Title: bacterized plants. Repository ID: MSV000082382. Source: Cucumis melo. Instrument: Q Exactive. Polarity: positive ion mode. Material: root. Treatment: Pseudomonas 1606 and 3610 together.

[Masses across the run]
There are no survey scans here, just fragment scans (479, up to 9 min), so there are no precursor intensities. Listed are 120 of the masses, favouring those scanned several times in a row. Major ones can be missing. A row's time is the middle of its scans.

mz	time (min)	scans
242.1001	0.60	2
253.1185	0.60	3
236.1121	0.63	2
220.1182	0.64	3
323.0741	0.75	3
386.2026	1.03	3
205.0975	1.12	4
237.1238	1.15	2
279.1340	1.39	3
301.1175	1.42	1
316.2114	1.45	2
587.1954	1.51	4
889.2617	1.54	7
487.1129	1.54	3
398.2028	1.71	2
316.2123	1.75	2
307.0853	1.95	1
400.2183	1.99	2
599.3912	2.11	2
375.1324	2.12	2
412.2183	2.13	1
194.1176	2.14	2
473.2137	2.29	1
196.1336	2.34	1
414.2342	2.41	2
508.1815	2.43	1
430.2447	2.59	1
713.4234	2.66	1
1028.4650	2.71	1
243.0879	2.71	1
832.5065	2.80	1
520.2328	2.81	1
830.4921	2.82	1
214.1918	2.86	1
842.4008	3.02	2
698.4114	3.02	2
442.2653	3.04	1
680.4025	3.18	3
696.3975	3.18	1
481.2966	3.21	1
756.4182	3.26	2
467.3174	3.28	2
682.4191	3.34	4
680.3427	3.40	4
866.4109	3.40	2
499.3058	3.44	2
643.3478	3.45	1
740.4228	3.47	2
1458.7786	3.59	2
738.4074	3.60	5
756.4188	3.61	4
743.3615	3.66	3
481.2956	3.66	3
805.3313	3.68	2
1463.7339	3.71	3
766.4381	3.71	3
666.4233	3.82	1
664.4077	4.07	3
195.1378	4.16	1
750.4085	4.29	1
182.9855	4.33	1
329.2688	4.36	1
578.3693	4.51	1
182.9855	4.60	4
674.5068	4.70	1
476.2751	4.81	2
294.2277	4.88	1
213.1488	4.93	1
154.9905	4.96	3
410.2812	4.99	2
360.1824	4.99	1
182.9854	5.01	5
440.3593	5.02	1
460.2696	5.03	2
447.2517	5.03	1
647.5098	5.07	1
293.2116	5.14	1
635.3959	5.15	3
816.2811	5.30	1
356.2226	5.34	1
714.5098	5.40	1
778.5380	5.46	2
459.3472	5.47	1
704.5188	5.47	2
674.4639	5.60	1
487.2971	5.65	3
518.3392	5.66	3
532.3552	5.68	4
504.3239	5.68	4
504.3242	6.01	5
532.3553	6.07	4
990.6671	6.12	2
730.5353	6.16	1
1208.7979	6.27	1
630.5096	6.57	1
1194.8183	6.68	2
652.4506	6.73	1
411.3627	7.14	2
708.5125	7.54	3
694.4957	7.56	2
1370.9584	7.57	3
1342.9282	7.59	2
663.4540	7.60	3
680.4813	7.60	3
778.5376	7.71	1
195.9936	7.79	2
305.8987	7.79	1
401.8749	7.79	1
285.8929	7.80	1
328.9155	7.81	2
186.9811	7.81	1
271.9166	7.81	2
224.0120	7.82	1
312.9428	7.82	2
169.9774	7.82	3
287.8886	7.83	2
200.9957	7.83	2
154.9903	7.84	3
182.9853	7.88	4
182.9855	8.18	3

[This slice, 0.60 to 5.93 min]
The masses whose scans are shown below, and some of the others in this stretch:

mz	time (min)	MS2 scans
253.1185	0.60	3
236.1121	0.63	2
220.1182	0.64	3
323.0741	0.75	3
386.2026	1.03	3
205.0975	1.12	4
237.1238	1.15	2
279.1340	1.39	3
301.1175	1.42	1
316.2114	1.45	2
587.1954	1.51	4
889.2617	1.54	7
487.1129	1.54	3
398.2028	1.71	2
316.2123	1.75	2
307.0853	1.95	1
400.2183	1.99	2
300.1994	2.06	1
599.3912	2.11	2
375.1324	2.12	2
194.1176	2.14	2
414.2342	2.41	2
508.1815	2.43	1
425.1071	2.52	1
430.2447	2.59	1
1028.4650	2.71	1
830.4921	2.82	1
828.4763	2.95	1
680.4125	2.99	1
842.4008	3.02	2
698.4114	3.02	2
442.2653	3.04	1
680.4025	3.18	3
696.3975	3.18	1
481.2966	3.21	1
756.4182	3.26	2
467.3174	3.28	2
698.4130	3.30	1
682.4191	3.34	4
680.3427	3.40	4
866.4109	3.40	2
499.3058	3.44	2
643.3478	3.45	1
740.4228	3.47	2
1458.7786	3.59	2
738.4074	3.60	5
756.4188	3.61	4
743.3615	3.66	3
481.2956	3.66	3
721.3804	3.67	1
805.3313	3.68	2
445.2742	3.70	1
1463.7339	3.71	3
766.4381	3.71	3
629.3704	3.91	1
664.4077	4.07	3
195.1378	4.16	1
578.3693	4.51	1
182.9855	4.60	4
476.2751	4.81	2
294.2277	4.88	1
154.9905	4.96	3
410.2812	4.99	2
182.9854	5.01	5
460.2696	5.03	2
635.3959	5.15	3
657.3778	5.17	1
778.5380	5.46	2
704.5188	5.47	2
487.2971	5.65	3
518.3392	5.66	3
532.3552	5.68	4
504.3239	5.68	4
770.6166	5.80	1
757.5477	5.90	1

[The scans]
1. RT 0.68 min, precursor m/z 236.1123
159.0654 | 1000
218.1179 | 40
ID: Tentatively triacetin, CC(=O)OCC(COC(C)=O)OC(C)=O (C9H14O6, [M+NH4]+).
Fragment ions: 159.0654 C7H11O4+ loss of C2H7NO2
Possible structures for C9H14O6 [M+NH4]+ (probability): triacetin, CC(=O)OCC(COC(C)=O)OC(C)=O, p=0.54 | 1,1-diacetyloxypropan-2-yl acetate, CC(=O)OC(C)C(OC(C)=O)OC(C)=O, p=0.04 | none of these, p=0.42

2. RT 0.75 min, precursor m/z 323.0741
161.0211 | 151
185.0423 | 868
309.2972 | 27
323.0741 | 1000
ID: Ion C13H16NaO8+, likely [M+Na]+ of C13H16O8; structure open.
Fragment ions: 323.0741 C13H16NaO8+ (precursor) | 185.0423 C6H10NaO5+ loss of C7H6O3 | 161.0211 C7H6NaO3+ loss of C6H10O5
Possible structures for C13H16O8 [M+Na]+ (probability): 1-(4-Hydroxybenzoyl)glucose, O=C(OC1OC(CO)C(O)C(O)C1O)c1ccc(O)cc1, p=0.06 | Benzoic acid + 1O, O-Hex, O=C(O)c1ccccc1OC1OC(CO)C(O)C(O)C1O, p=0.05 | O=C(O)c1cccc(OC2OC(CO)C(O)C(O)C2O)c1, p=0.04 | glucosyl salicylate, O=C(OC1OC(CO)C(O)C(O)C1O)c1ccccc1O, p=0.03 | none of these, p=0.82

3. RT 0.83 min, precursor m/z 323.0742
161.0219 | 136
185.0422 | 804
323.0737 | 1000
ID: Ion C13H16NaO8+, likely [M+Na]+ of C13H16O8; structure open.
Fragment ions: 323.0737 C13H16NaO8+ (precursor) | 185.0422 C6H10NaO5+ loss of C7H6O3 | 161.0219 C7H6NaO3+ loss of C6H10O5
Possible structures for C13H16O8 [M+Na]+ (probability): Benzoic acid + 1O, O-Hex, O=C(O)c1ccccc1OC1OC(CO)C(O)C(O)C1O, p=0.24 | 1-(4-Hydroxybenzoyl)glucose, O=C(OC1OC(CO)C(O)C(O)C1O)c1ccc(O)cc1, p=0.14 | O=C(O)c1cccc(OC2OC(CO)C(O)C(O)C2O)c1, p=0.12 | glucosyl salicylate, O=C(OC1OC(CO)C(O)C(O)C1O)c1ccccc1O, p=0.07 | none of these, p=0.43

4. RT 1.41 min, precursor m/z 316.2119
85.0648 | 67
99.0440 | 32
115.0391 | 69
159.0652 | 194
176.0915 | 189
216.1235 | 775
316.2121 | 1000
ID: Tentatively COC(=O)CCC(=O)OCCN1C(C)(C)CC(O)CC1(C)C (C16H29NO5, [M+H]+).
Fragment ions: 316.2121 C16H30NO5+ (precursor) | 216.1235 C10H18NO4+ loss of C6H12O | 176.0915 C7H14NO4+ loss of C9H16O | 159.0652 C7H11O4+ loss of C9H19NO | 115.0391 C5H7O3+ | 99.0440 C5H7O2+ | 85.0648 C5H9O+
Possible structures for C16H29NO5 [M+H]+ (probability): COC(=O)CCC(=O)OCCN1C(C)(C)CC(O)CC1(C)C, p=0.65 | C=C(CC(=O)OC)OOCCN1C(C)(C)CC(O)CC1(C)C, p=0.06 | COC(=O)CCC(=O)OCCN1C(C)(C)CCC(O)C1(C)C, p=0.03 | none of these, p=0.26

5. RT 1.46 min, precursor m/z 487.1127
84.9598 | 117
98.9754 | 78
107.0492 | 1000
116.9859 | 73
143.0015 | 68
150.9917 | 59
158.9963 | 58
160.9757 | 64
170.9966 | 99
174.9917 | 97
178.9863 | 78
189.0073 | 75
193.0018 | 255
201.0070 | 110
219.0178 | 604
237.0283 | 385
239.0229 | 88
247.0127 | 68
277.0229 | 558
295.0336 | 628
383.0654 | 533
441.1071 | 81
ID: Small ions: 107.0492 C7H7O+. Tentative formulas, best first: C17H29O12P2+ 0.37. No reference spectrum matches.

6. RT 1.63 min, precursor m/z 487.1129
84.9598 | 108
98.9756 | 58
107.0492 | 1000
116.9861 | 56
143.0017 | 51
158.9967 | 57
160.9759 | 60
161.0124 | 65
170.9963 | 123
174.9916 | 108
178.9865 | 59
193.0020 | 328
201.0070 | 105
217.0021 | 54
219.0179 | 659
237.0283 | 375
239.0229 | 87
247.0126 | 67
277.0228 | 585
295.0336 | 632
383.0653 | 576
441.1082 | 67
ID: Small ions: 107.0492 C7H7O+. Tentative formulas, best first: C18H23N4O10S+ 0.35. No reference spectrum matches.

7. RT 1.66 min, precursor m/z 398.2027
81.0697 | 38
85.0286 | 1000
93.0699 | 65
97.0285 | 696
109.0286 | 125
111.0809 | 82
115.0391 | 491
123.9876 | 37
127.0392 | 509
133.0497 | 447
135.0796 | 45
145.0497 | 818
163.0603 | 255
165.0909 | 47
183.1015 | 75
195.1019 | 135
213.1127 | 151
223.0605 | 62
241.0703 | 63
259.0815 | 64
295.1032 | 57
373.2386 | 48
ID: Tentatively C=C(C)CCOC1OC(COC2OCC(O)C(O)C2O)C(O)C(O)C1O or a related isomer (C16H28O10, [M+NH4]+). Likely class: Fatty Acyls.
Fragment ions: 295.1032 C11H19O9+ loss of C5H13NO | 213.1127 C11H17O4+ | 195.1019 C11H15O3+ | 183.1015 C10H15O3+ | 165.0909 C10H13O2+ | 163.0603 C6H11O5+ | 145.0497 C6H9O4+ | 135.0796 C9H11O+ | 133.0497 C5H9O4+ | 127.0392 C6H7O3+ | 115.0391 C5H7O3+ | 111.0809 C7H11O+ | 109.0286 C6H5O2+ | 97.0285 C5H5O2+ | 93.0699 C7H9+ | 85.0286 C4H5O2+
Possible structures for C16H28O10 [M+NH4]+ (probability): C=C(C)CCOC1OC(COC2OCC(O)C(O)C2O)C(O)C(O)C1O, p=0.08 | C=C(C)CCOC1OC(COC2OC(CO)C(O)C2O)C(O)C(O)C1O, p=0.05 | CCC=CCOC1OC(COC2OCC(O)C(O)C2O)C(O)C(O)C1O, p=0.05 | none of these, p=0.82

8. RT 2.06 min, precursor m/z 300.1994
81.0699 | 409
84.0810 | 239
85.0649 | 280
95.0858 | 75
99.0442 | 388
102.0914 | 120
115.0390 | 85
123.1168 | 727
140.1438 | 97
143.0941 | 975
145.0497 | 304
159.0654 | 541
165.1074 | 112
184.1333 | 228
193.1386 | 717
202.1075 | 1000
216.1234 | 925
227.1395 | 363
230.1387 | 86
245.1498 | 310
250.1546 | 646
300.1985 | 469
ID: Small ions: 140.1438 C9H18N+, 123.1168 C9H15+, 102.0914 C5H12NO+, 99.0442 C5H7O2+, 95.0858 C7H11+, 85.0649 C5H9O+, 84.0810 C5H10N+, 81.0699 C6H9+. Often a marker: 84.0810 (lysine or pipecolate immonium); isomers are possible. Formula: undetermined. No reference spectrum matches.

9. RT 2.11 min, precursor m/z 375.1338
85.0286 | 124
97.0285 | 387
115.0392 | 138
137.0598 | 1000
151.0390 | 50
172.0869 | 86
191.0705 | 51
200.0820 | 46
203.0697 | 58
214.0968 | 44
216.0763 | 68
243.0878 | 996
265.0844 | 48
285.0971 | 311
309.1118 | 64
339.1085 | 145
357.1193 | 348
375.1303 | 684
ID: Tentative formulas, best first: C15H16FN8O3+ 0.77; C14H23N4O6S+ 0.23. The first would be C15H15FN8O3 as [M+H]+. If C15H16FN8O3+: assigned ions: 309.1118 C12H14FN6O3+, 216.0763 C11H10N3O2+, 214.0968 C12H12N3O+, 200.0820 C11H10N3O+, 172.0869 C10H10N3+, 151.0390 C8H7O3+, 137.0598 C8H9O2+, 115.0392 C5H7O3+, 97.0285 C5H5O2+, 85.0286 C4H5O2+. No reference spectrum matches.

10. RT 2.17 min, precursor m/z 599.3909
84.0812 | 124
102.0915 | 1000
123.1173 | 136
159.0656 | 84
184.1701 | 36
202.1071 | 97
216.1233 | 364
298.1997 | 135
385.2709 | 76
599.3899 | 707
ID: Tentative formulas, best first: C31H55N2O9+ 0.55. If C31H55N2O9+: fragments: 385.2709 C20H37N2O5+, 216.1233 C10H18NO4+, 202.1071 C9H16NO4+, 159.0656 C7H11O4+, 123.1173 C9H15+, 102.0915 C5H12NO+, 84.0812 C5H10N+. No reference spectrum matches.

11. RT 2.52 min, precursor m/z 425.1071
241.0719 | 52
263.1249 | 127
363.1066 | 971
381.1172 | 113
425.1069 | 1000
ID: Mass differences fit CO2 to 381.1172. Tentative formulas, best first: C13H22N4O10P+ 0.46. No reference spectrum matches.

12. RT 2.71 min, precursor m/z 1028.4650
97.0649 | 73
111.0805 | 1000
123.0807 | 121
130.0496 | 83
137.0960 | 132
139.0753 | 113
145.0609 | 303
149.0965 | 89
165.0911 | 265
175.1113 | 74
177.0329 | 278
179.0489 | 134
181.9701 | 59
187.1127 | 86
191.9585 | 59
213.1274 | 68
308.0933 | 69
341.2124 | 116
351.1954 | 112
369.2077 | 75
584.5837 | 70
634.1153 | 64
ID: Small ions: 149.0965 C10H13O+, 145.0609 C5H9N2O3+, 137.0960 C9H13O+, 130.0496 C5H8NO3+, 123.0807 C8H11O+, 111.0805 C7H11O+, 97.0649 C6H9O+. Formula: undetermined. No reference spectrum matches.

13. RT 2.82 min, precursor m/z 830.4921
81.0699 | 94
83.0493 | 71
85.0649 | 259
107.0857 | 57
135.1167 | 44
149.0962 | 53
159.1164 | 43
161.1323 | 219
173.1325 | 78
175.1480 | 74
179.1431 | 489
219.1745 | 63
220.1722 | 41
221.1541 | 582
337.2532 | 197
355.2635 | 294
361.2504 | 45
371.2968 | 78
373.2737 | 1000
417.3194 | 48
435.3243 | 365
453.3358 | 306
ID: Small ions: 173.1325 C13H17+, 161.1323 C12H17+, 149.0962 C10H13O+, 107.0857 C8H11+, 85.0649 C5H9O+, 83.0493 C5H7O+, 81.0699 C6H9+. Formula: undetermined. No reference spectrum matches.

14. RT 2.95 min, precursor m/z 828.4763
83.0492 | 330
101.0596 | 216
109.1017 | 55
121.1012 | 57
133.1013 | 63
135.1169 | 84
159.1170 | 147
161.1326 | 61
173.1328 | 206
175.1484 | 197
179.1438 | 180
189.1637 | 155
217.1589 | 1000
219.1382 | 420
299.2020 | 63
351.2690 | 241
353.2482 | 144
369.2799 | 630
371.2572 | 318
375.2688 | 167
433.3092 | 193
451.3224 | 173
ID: Small ions: 173.1328 C13H17+, 161.1326 C12H17+, 159.1170 C12H15+, 135.1169 C10H15+, 133.1013 C10H13+, 121.1012 C9H13+, 109.1017 C8H13+, 101.0596 C5H9O2+, 83.0492 C5H7O+. Formula: undetermined. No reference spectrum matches.

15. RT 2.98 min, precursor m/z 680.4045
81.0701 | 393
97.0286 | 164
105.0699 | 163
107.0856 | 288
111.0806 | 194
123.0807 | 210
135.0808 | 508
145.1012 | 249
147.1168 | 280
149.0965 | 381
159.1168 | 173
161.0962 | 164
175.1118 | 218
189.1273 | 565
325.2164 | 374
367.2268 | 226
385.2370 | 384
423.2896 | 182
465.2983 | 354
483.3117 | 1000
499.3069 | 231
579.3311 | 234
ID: Ion C36H58NO11+, likely [M+NH4]+ of C36H54O11; structure open. A better scan would help confirm this.
Fragment ions: 579.3311 C35H47O7+ | 499.3069 C30H43O6+ loss of C6H15NO5 | 483.3117 C30H43O5+ loss of C6H15NO6 | 423.2896 C28H39O3+ | 385.2370 C24H33O4+ | 367.2268 C24H31O3+ | 325.2164 C22H29O2+ | 189.1273 C13H17O+ | 175.1118 C12H15O+ | 161.0962 C11H13O+ | 159.1168 C12H15+ | 149.0965 C10H13O+ | 147.1168 C11H15+ | 145.1012 C11H13+ | 135.0808 C9H11O+ | 123.0807 C8H11O+ | 111.0806 C7H11O+ | 107.0856 C8H11+ | 105.0699 C8H9+ | 97.0286 C5H5O2+ | 81.0701 C6H9+

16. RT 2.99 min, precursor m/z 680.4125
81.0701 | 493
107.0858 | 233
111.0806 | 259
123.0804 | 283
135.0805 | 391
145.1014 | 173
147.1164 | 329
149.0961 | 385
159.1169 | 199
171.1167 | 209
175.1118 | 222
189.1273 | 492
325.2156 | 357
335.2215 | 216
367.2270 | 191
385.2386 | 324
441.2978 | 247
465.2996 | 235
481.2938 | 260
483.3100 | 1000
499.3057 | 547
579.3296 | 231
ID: Small ions: 171.1167 C13H15+, 159.1169 C12H15+, 149.0961 C10H13O+, 147.1164 C11H15+, 145.1014 C11H13+, 135.0805 C9H11O+, 123.0804 C8H11O+, 111.0806 C7H11O+, 107.0858 C8H11+, 81.0701 C6H9+. Tentative formulas, best first: C33H63NO11P+ 0.29; C38H59NNaO8+ 0.09. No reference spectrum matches.

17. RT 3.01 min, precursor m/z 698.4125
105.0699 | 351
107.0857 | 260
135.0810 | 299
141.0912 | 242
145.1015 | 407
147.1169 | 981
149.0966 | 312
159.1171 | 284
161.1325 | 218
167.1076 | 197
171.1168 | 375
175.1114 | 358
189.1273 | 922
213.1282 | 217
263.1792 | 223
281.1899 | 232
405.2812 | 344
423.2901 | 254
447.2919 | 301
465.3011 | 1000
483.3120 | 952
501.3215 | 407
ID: Ion formula C36H60NO12+; adduct and structure open.
Fragment ions: 501.3215 C30H45O6+ loss of C6H15NO6 | 281.1899 C20H25O+ | 263.1792 C20H23+ | 213.1282 C15H17O+ | 189.1273 C13H17O+ | 175.1114 C12H15O+ | 171.1168 C13H15+ | 167.1076 C10H15O2+ | 161.1325 C12H17+ | 159.1171 C12H15+ | 149.0966 C10H13O+ | 147.1169 C11H15+ | 145.1015 C11H13+ | 141.0912 C8H13O2+ | 135.0810 C9H11O+ | 107.0857 C8H11+ | 105.0699 C8H9+

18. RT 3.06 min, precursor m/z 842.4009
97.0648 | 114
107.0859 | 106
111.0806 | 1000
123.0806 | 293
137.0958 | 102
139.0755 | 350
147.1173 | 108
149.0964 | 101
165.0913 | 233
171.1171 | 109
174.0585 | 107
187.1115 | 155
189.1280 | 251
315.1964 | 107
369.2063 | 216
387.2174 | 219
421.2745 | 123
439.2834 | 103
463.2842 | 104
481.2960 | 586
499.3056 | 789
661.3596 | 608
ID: Best ion formula, uncertain: C41H64NO15S+.
Fragment ions: 499.3056 C30H43O6+ | 481.2960 C30H41O5+ | 463.2842 C30H39O4+ | 439.2834 C28H39O4+ | 421.2745 C28H37O3+ | 387.2174 C23H31O5+ | 369.2063 C23H29O4+ | 315.1964 C20H27O3+ | 189.1280 C13H17O+ | 187.1115 C13H15O+ | 174.0585 C7H12NO2S+ | 171.1171 C13H15+ | 165.0913 C10H13O2+ | 149.0964 C10H13O+ | 147.1173 C11H15+ | 139.0755 C8H11O2+ | 137.0958 C9H13O+ | 123.0806 C8H11O+ | 111.0806 C7H11O+ | 107.0859 C8H11+ | 97.0648 C6H9O+

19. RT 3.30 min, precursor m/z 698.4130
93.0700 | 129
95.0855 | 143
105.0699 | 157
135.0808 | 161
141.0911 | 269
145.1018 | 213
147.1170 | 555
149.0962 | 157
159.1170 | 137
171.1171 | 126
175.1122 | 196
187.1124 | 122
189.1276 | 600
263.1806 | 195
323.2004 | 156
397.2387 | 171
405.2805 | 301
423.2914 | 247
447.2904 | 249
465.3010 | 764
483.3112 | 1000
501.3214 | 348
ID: Ion formula C36H60NO12+; adduct and structure open.
Fragment ions: 501.3214 C30H45O6+ loss of C6H15NO6 | 323.2004 C22H27O2+ | 263.1806 C20H23+ | 189.1276 C13H17O+ | 187.1124 C13H15O+ | 175.1122 C12H15O+ | 171.1171 C13H15+ | 159.1170 C12H15+ | 149.0962 C10H13O+ | 147.1170 C11H15+ | 145.1018 C11H13+ | 141.0911 C8H13O2+ | 135.0808 C9H11O+ | 105.0699 C8H9+ | 95.0855 C7H11+ | 93.0700 C7H9+

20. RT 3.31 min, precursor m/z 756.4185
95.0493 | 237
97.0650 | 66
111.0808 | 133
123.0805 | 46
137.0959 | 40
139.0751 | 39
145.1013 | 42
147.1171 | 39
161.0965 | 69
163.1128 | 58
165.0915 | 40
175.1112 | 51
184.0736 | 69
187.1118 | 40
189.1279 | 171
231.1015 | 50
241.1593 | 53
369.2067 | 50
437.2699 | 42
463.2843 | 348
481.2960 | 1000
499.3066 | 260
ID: Best ion formula, uncertain: C38H62NO14+.

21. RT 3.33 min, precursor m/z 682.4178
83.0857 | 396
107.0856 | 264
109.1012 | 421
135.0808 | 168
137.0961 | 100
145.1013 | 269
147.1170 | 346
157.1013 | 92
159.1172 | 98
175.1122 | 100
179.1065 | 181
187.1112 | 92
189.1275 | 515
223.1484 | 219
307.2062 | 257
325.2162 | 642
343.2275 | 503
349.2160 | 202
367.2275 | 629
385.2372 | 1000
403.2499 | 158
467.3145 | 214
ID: Ion C36H60NO11+, likely [M+NH4]+ of C36H56O11; structure open. Likely class: Steroids and steroid derivatives. A better scan would help confirm this.
Fragment ions: 403.2499 C24H35O5+ | 385.2372 C24H33O4+ | 367.2275 C24H31O3+ | 349.2160 C24H29O2+ | 343.2275 C22H31O3+ | 325.2162 C22H29O2+ | 307.2062 C22H27O+ | 223.1484 C17H19+ | 189.1275 C13H17O+ | 187.1112 C13H15O+ | 179.1065 C11H15O2+ | 175.1122 C12H15O+ | 159.1172 C12H15+ | 157.1013 C12H13+ | 147.1170 C11H15+ | 145.1013 C11H13+ | 137.0961 C9H13O+ | 135.0808 C9H11O+ | 109.1012 C8H13+ | 107.0856 C8H11+ | 83.0857 C6H11+

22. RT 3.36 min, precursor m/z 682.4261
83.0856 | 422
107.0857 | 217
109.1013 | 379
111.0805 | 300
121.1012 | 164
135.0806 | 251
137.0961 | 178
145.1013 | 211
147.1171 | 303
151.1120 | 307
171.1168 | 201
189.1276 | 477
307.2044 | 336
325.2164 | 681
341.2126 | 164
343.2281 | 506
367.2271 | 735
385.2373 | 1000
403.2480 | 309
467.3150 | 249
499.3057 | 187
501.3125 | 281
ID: Small ions: 171.1168 C13H15+, 151.1120 C10H15O+, 147.1171 C11H15+, 145.1013 C11H13+, 137.0961 C9H13O+, 135.0806 C9H11O+, 121.1012 C9H13+, 111.0805 C7H11O+, 109.1013 C8H13+, 107.0857 C8H11+, 83.0856 C6H11+. Formula: undetermined. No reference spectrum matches.

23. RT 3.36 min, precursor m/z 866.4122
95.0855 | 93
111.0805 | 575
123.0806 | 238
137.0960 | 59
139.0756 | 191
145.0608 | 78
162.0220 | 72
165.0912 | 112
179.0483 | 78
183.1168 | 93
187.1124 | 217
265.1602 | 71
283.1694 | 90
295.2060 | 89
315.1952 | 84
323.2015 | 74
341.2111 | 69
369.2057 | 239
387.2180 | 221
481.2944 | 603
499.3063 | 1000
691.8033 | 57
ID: Best ion formula, uncertain: C42H64N3O14S+.
Fragment ions: 315.1952 C20H27O3+ | 265.1602 C19H21O+ | 187.1124 C13H15O+ | 183.1168 C14H15+ | 165.0912 C10H13O2+ | 162.0220 C5H8NO3S+ | 145.0608 C5H9N2O3+ | 139.0756 C8H11O2+ | 137.0960 C9H13O+ | 123.0806 C8H11O+ | 111.0805 C7H11O+ | 95.0855 C7H11+
Possible structures for C42H63N3O14S [M+H]+ (probability): CC(=O)OC(C)(C)C(CC(=O)C(C)(O)C1C(O)CC2(C)C3CC=C4C(CC(O)C(=O)C4(C)C)C3(C)C(=O)CC12C)SCC(NC(=O)CCC(N)C(=O)O)C(=O)NCC(=O)O (in silico), p=0.15 | none of these, p=0.85

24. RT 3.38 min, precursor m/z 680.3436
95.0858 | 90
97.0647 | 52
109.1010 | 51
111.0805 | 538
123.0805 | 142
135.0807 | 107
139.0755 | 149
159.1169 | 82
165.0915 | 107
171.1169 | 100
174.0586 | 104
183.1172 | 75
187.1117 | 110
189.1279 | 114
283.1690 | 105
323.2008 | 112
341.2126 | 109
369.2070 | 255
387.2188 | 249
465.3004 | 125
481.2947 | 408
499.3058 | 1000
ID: Small ions: 171.1169 C13H15+, 165.0915 C10H13O2+, 159.1169 C12H15+, 135.0807 C9H11O+, 123.0805 C8H11O+, 111.0805 C7H11O+, 109.1010 C8H13+, 97.0647 C6H9O+, 95.0858 C7H11+. Tentative formulas, best first: C38H50NO10+ 0.45. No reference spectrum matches.

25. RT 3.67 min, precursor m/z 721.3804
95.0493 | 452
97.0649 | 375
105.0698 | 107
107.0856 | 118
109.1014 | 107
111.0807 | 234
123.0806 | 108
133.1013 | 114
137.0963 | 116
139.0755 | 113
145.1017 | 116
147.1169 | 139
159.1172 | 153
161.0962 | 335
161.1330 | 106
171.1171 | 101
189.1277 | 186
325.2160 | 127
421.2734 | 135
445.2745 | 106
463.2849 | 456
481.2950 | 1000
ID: Cucurbitacin B 2-O-beta-D-glucoside, C38H56O13, [M+H]+, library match (level 2). SMILES CC(=O)OC(C)(C)C=CC(=O)C(C)(O)C1C(O)CC2(C)C3CC=C4C(CC(OC5OC(CO)C(O)C(O)C5O)C(=O)C4(C)C)C3(C)C(=O)CC12C A positional isomer or stereoisomer could give the same spectrum. Class: Lipids and lipid-like molecules > Steroids and steroid derivatives.
Fragment ions: 481.2950 C30H41O5+ | 463.2849 C30H39O4+ | 421.2734 C28H37O3+ | 325.2160 C22H29O2+ | 189.1277 C13H17O+ | 171.1171 C13H15+ | 161.1330 C12H17+ | 161.0962 C11H13O+ | 159.1172 C12H15+ | 147.1169 C11H15+ | 145.1017 C11H13+ | 139.0755 C8H11O2+ | 137.0963 C9H13O+ | 133.1013 C10H13+ | 123.0806 C8H11O+ | 111.0807 C7H11O+ | 109.1014 C8H13+ | 107.0856 C8H11+ | 105.0698 C8H9+ | 97.0649 C6H9O+ | 95.0493 C6H7O+

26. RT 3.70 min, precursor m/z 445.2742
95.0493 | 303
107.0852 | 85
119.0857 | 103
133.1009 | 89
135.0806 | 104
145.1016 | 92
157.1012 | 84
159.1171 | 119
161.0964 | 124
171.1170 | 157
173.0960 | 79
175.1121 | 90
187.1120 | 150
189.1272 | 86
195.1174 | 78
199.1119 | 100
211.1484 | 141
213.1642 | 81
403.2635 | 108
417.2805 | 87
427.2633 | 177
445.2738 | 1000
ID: Best ion formula, uncertain: C30H37O3+. A better scan would help confirm this.
Fragment ions: 445.2738 C30H37O3+ (precursor) | 427.2633 C30H35O2+ loss of H2O | 417.2805 C29H37O2+ loss of CO | 403.2635 C28H35O2+ loss of C2H2O | 213.1642 C16H21+ | 211.1484 C16H19+ | 199.1119 C14H15O+ | 195.1174 C15H15+ | 189.1272 C13H17O+ | 187.1120 C13H15O+ | 175.1121 C12H15O+ | 173.0960 C12H13O+ | 171.1170 C13H15+ | 161.0964 C11H13O+ | 159.1171 C12H15+ | 157.1012 C12H13+ | 145.1016 C11H13+ | 135.0806 C9H11O+ | 133.1009 C10H13+ | 119.0857 C9H11+ | 107.0852 C8H11+ | 95.0493 C6H7O+

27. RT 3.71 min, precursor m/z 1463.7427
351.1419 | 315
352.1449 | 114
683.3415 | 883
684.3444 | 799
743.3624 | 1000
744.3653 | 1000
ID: Appears at about the same time as scan 25, and the two masses fit one molecule, C38H56O13, as [M+H]+ there and [2M+Na]+ here. So this ion is probably C76H112NaO26+.

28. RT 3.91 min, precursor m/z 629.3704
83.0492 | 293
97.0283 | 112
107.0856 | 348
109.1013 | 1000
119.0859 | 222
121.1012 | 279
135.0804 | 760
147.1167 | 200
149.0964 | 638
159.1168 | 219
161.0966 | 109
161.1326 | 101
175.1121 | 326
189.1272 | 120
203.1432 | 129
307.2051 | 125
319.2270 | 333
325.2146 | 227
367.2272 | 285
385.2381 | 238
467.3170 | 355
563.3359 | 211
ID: Best ion formula, uncertain: C36H53O9+.
Fragment ions: 563.3359 C35H47O6+ | 467.3170 C30H43O4+ loss of C6H10O5 | 385.2381 C24H33O4+ | 367.2272 C24H31O3+ | 319.2270 C20H31O3+ | 307.2051 C22H27O+ | 203.1432 C14H19O+ | 189.1272 C13H17O+ | 175.1121 C12H15O+ | 161.1326 C12H17+ | 161.0966 C11H13O+ | 159.1168 C12H15+ | 149.0964 C10H13O+ | 147.1167 C11H15+ | 135.0804 C9H11O+ | 121.1012 C9H13+ | 119.0859 C9H11+ | 109.1013 C8H13+ | 107.0856 C8H11+ | 97.0283 C5H5O2+ | 83.0492 C5H7O+

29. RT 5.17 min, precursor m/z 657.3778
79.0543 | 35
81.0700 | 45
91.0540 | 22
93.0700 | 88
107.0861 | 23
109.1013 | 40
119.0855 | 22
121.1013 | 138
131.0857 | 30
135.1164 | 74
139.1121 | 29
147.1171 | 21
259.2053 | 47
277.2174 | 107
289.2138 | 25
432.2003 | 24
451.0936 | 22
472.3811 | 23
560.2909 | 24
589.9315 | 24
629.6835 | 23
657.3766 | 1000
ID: Ion C39H54NaO7+, likely [M+Na]+ of C39H54O7; structure open. This ion alone may not settle the call.
Fragment ions: 657.3766 C39H54NaO7+ (precursor) | 289.2138 C17H30NaO2+ | 277.2174 C18H29O2+ | 259.2053 C18H27O+ | 147.1171 C11H15+ | 139.1121 C9H15O+ | 135.1164 C10H15+ | 131.0857 C10H11+ | 121.1013 C9H13+ | 119.0855 C9H11+ | 109.1013 C8H13+ | 107.0861 C8H11+ | 93.0700 C7H9+ | 91.0540 C7H7+ | 81.0700 C6H9+ | 79.0543 C6H7+

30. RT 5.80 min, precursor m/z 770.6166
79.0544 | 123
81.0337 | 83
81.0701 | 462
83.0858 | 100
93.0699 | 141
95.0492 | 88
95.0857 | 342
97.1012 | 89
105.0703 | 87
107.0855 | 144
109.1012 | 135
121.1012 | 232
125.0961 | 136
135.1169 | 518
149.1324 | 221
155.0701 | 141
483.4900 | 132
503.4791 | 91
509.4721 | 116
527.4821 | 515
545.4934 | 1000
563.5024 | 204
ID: Small ions: 149.1324 C11H17+, 135.1169 C10H15+, 125.0961 C8H13O+, 121.1012 C9H13+, 109.1012 C8H13+, 107.0855 C8H11+, 105.0703 C8H9+, 97.1012 C7H13+, 95.0857 C7H11+, 95.0492 C6H7O+, 93.0699 C7H9+, 83.0858 C6H11+, 81.0701 C6H9+, 81.0337 C5H5O+, 79.0544 C6H7+. Formula: undetermined. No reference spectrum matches.

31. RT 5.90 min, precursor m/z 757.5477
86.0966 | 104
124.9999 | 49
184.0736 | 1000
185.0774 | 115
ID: Small ions: 86.0966 C5H12N+. Tentative formulas, best first: C41H78N2O8P+ 0.12. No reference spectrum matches.

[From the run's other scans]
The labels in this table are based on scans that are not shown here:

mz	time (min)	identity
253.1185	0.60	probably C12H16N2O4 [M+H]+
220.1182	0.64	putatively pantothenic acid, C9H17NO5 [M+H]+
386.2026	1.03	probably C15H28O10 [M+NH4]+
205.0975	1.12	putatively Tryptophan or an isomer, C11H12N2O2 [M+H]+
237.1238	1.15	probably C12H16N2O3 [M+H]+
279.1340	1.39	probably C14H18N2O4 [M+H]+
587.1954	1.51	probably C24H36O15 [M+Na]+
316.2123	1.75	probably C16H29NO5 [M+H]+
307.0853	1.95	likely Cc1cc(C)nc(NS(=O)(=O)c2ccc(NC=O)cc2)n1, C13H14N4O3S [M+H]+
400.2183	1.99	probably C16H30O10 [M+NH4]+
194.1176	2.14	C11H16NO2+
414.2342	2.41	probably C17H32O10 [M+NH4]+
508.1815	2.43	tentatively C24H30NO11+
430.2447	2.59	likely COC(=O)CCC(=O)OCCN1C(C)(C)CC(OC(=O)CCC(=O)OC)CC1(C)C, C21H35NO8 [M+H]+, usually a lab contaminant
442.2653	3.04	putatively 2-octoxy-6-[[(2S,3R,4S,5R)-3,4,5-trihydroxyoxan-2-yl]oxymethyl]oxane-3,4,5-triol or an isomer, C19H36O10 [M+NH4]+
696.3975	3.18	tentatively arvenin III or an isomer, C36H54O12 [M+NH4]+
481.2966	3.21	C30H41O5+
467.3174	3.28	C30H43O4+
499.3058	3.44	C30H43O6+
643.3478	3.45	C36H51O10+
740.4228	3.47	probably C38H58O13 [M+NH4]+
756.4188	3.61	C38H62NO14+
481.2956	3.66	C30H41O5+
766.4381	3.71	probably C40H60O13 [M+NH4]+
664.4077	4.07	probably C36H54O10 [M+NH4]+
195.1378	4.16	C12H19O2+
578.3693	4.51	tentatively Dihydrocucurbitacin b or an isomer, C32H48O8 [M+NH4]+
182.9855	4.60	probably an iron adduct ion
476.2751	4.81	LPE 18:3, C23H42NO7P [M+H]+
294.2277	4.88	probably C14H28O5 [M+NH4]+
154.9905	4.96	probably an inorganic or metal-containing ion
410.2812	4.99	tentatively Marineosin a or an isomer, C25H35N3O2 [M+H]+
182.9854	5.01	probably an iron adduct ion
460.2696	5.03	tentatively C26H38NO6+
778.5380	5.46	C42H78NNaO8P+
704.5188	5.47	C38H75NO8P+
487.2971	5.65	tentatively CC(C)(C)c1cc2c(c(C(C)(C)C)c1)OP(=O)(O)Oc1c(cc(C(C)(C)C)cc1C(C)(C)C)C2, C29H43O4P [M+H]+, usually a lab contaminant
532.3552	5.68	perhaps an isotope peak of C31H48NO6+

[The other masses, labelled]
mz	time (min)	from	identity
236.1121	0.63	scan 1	tentatively triacetin, C9H14O6 [M+NH4]+
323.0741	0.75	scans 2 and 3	probably C13H16O8 [M+Na]+
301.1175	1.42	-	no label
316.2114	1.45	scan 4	tentatively COC(=O)CCC(=O)OCCN1C(C)(C)CC(O)CC1(C)C, C16H29NO5 [M+H]+, usually a lab contaminant
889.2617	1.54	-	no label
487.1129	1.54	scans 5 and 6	no label
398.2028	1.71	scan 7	tentatively C=C(C)CCOC1OC(COC2OCC(O)C(O)C2O)C(O)C(O)C1O or an isomer, C16H28O10 [M+NH4]+
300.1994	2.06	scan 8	no label
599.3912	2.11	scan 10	no label
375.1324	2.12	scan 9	no label
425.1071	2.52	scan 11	no label
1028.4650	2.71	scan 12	no label
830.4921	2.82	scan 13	no label
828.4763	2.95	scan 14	no label
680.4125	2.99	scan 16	no label
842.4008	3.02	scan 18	tentatively C41H64NO15S+
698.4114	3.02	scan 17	C36H60NO12+
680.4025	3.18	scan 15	probably C36H54O11 [M+NH4]+
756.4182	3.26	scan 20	tentatively C38H62NO14+
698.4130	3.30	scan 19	C36H60NO12+
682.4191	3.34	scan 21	probably C36H56O11 [M+NH4]+
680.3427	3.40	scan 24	no label
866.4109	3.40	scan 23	tentatively C42H64N3O14S+
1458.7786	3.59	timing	probably [2M+NH4]+ of the molecule that gives 721.3804 (putatively Cucurbitacin B 2-O-beta-D-glucoside or an isomer)
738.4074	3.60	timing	probably [M+NH4]+ of the molecule that gives 721.3804 (putatively Cucurbitacin B 2-O-beta-D-glucoside or an isomer)
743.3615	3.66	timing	probably [M+Na]+ of the molecule that gives 721.3804 (putatively Cucurbitacin B 2-O-beta-D-glucoside or an isomer)
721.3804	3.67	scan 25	putatively Cucurbitacin B 2-O-beta-D-glucoside or an isomer, C38H56O13 [M+H]+
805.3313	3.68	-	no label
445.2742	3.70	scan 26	tentatively C30H37O3+
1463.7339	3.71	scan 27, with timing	probably [2M+Na]+ of the molecule that gives 721.3804 (putatively Cucurbitacin B 2-O-beta-D-glucoside or an isomer)
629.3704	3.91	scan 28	tentatively C36H53O9+
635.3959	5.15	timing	probably [M+H]+ of the molecule that gives 657.3778 (C39H54O7)
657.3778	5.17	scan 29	probably C39H54O7 [M+Na]+
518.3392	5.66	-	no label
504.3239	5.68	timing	probably [M+NH4]+ of the molecule that gives 487.2971 (C29H43O4P), usually a lab contaminant
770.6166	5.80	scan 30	no label
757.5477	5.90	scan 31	no label

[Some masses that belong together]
- At 3.67 min, 5 masses probably come from one molecule, putatively Cucurbitacin B 2-O-beta-D-glucoside or an isomer (C38H56O13): 721.3804 [M+H]+, 743.3615 [M+Na]+, 738.4074 [M+NH4]+, 1463.7339 [2M+Na]+ and 1458.7786 [2M+NH4]+.
- At 5.17 min, 2 masses probably come from one molecule, C39H54O7: 657.3778 [M+Na]+ and 635.3959 [M+H]+.
- At 5.65 min, 2 masses probably come from one molecule, tentatively CC(C)(C)c1cc2c(c(C(C)(C)C)c1)OP(=O)(O)Oc1c(cc(C(C)(C)C)cc1C(C)(C)C)C2 (C29H43O4P), usually a lab contaminant: 487.2971 [M+H]+ and 504.3239 [M+NH4]+.